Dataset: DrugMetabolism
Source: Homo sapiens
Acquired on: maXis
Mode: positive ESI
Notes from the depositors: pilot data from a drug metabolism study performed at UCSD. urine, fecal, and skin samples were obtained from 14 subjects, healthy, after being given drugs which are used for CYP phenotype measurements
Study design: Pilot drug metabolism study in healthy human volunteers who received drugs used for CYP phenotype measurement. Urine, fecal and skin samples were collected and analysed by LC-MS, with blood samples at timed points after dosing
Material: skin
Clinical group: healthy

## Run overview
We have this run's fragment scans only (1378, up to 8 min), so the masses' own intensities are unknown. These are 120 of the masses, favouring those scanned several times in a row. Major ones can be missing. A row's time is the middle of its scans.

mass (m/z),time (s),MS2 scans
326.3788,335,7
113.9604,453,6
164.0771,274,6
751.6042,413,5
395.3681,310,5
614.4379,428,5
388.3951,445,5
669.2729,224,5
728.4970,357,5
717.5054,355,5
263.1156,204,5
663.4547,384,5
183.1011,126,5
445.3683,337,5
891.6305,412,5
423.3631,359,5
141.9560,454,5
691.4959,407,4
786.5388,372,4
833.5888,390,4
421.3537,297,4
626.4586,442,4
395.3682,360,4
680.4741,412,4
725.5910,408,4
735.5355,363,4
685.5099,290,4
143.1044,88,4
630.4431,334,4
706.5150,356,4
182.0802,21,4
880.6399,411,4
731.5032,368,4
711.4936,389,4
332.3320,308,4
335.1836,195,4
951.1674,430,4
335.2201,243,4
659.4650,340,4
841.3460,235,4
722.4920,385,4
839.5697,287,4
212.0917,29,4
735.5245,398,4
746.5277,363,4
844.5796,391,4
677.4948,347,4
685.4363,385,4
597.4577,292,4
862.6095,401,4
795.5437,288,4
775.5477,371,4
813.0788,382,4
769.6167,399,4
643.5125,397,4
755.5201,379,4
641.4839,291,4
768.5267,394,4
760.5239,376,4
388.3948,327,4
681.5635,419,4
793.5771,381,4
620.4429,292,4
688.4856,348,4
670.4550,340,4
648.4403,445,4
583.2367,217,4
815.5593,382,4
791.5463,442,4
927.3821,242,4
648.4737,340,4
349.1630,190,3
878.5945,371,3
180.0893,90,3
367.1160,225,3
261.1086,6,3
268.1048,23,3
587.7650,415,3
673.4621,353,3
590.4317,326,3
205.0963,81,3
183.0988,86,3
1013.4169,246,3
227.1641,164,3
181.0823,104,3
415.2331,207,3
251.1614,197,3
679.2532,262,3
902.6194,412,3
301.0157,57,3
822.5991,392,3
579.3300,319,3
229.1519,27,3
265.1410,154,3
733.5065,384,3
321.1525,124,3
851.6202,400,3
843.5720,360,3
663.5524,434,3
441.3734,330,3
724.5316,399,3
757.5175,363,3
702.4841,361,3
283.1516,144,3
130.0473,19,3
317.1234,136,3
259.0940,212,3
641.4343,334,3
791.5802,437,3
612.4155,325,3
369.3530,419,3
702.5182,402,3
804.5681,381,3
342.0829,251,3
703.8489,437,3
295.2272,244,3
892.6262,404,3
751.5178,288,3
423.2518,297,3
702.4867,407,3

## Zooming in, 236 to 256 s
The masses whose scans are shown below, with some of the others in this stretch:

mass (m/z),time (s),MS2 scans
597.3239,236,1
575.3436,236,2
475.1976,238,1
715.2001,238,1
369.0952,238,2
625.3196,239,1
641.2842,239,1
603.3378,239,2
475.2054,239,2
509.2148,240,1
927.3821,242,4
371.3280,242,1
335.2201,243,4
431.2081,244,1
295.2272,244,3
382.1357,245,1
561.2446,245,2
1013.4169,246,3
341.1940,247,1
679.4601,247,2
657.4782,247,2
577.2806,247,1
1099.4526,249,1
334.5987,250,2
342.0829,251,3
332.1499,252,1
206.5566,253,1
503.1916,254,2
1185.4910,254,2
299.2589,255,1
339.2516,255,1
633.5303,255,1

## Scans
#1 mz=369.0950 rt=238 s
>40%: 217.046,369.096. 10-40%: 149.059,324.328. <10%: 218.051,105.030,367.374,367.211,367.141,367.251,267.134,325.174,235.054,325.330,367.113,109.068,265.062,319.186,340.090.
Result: Ion formula probably C18H18NaO7+. A better scan would help confirm this. Confidence 0.81.
Peak assignments: 369.096 C18H18NaO7+ (precursor) | 217.046 C10H10NaO4+ | 149.059 C9H9O2+ | 105.030 C5H6NaO+

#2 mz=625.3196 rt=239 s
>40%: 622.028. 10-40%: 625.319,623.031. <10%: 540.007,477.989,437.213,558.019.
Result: Ion formula probably C30H50NaO12+. Another ion of the same compound would help confirm this. Much of the strong signal is not assigned to this ion.

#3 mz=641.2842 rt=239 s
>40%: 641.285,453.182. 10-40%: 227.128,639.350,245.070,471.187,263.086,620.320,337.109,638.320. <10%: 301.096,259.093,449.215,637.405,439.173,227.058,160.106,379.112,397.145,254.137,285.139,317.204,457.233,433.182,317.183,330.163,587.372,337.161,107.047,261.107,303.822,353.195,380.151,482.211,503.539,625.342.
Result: Neutral losses: C12H20O10 to 317.183. Small ions: 160.106 C6H14N3O2+. No formula scored well. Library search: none.

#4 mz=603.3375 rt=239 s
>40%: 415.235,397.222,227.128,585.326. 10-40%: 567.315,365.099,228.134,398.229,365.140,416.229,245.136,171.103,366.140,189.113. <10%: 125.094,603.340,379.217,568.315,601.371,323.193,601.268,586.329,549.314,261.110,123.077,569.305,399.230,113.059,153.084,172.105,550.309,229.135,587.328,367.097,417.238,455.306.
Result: Ion formula probably C30H51O12+.
Peak assignments: 603.340 C30H51O12+ (precursor) | 585.326 C30H49O11+ loss of H2O | 567.315 C30H47O10+ loss of 2 H2O | 415.235 C21H35O8+ | 397.222 C21H33O7+ | 365.140 C15H25O10+ | 261.110 C15H17O4+ | 245.136 C12H21O5+ | 227.128 C12H19O4+ | 189.113 C9H17O4+ | 113.059 C6H9O2+

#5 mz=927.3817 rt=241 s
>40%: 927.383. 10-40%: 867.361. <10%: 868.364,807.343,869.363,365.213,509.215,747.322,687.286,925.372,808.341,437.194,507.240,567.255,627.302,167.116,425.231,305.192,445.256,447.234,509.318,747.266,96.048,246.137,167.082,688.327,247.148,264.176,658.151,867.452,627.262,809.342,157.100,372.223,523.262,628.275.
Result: Neutral losses: C2H4O2 to 867.361, C6H12O6 to 747.322. No formula scored well. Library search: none.

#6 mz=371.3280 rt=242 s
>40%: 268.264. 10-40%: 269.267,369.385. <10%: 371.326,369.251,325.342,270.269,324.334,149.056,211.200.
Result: Composition C21H43N2O3+; not identified further. Confidence 0.96. Class: Carboxylic acids and derivatives. A better scan would help confirm this.
Peak assignments: 371.326 C21H43N2O3+ (precursor) | 268.264 C17H34NO+

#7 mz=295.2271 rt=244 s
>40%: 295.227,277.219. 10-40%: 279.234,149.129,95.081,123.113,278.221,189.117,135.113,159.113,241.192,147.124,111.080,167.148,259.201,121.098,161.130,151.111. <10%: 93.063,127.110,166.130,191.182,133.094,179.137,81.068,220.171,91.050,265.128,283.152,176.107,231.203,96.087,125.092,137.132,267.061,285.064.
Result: Composition C18H31O3+; not identified further.

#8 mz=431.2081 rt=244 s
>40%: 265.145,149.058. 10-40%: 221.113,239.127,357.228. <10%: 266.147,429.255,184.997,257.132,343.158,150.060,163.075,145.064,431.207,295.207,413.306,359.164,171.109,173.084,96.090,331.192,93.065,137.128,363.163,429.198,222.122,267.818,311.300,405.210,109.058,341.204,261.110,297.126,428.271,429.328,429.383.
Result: Ion formula probably C24H31O7+. A better scan would help confirm this. Confidence 0.52.
Peak assignments: 431.207 C24H31O7+ (precursor) | 359.164 C24H23O3+ | 331.192 C20H27O4+ | 297.126 C22H17O+ | 295.207 C21H27O+ | 265.145 C15H21O4+ | 261.110 C15H17O4+ | 239.127 C13H19O4+ | 163.075 C10H11O2+ | 149.058 C9H9O2+ | 145.064 C10H9O+

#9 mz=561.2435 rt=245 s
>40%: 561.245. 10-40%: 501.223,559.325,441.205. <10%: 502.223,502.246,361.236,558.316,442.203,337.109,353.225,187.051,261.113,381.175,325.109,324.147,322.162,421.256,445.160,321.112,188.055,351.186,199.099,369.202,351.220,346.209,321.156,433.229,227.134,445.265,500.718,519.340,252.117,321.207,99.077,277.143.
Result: Neutral losses: C2H4O2 to 501.223, C6H12O6 to 381.175. No formula scored well. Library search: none.

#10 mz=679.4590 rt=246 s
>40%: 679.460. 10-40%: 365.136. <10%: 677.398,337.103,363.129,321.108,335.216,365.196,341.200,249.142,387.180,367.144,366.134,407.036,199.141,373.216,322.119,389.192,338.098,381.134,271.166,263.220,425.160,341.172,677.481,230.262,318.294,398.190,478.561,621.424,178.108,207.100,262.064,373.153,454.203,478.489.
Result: Ion formula probably C33H68NaO12+. Another ion of the same compound would help confirm this.

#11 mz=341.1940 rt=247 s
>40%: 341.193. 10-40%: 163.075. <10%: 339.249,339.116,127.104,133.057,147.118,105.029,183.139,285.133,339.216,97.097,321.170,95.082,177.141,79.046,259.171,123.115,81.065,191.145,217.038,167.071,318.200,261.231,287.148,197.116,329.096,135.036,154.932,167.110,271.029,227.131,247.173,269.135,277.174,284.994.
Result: Ion formula probably C16H30NaO6+. The call may need more than this one scan.

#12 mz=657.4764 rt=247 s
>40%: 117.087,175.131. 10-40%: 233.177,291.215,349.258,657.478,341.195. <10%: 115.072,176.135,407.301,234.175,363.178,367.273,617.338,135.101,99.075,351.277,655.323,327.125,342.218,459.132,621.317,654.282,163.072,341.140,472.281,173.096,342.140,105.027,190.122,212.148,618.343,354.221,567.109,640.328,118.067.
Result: Composition C33H69O12+; not identified further.

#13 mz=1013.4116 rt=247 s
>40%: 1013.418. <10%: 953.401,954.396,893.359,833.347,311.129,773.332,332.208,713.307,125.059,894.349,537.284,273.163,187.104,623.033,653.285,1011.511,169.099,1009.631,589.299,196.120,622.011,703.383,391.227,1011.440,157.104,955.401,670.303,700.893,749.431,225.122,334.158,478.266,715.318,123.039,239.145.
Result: Ion formula probably C46H70NaO23+. A better scan would help confirm this. Confidence 0.72.
Peak assignments: 1013.418 C46H70NaO23+ (precursor) | 833.347 C40H58NaO17+ | 225.122 C14H18NaO+ | 125.059 C7H9O2+

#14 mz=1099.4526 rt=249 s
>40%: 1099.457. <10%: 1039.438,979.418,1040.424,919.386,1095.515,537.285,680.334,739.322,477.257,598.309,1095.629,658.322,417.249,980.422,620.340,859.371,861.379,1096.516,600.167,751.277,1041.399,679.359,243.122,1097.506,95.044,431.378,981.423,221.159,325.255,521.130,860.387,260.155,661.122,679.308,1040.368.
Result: Neutral losses: C3H9N to 1040.368, C6H12O6 to 919.386. No formula scored well. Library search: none.

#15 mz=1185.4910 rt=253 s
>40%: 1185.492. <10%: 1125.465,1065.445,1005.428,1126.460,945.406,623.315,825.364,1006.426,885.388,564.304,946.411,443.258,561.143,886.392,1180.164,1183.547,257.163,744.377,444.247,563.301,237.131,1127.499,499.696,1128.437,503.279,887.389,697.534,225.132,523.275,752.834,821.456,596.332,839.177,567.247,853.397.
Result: Neutral losses: C2H4O2 to 1125.465, C6H12O6 to 1005.428. No formula scored well. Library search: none.

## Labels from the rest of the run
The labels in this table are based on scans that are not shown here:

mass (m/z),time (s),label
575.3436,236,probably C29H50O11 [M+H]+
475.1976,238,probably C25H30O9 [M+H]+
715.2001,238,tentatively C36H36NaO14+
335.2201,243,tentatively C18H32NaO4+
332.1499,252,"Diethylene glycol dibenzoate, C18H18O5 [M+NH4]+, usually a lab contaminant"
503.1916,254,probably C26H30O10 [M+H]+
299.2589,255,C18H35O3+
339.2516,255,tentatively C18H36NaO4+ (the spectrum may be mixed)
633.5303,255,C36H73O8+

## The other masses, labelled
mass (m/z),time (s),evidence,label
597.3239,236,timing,probably [M+Na]+ of the molecule that gives 575.3436 (C29H50O11)
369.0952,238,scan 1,tentatively C18H18NaO7+
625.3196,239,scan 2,tentatively C30H50NaO12+ (the spectrum may be mixed)
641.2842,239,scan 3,unlabelled
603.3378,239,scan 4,tentatively C30H51O12+
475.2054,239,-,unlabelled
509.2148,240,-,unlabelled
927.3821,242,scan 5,unlabelled
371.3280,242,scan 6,probably C21H43N2O3+
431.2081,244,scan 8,tentatively C24H31O7+
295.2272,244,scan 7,probably C18H31O3+
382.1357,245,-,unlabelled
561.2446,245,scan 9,unlabelled
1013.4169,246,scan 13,tentatively C46H70NaO23+
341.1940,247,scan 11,tentatively C16H30NaO6+
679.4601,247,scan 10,tentatively C33H68NaO12+
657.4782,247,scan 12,probably C33H69O12+
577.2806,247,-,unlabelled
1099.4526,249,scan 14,unlabelled
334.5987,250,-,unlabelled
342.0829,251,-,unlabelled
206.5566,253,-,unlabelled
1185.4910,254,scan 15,unlabelled

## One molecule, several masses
- At 236 s, 2 masses probably come from one molecule, C29H50O11: 575.3436 [M+H]+ and 597.3239 [M+Na]+.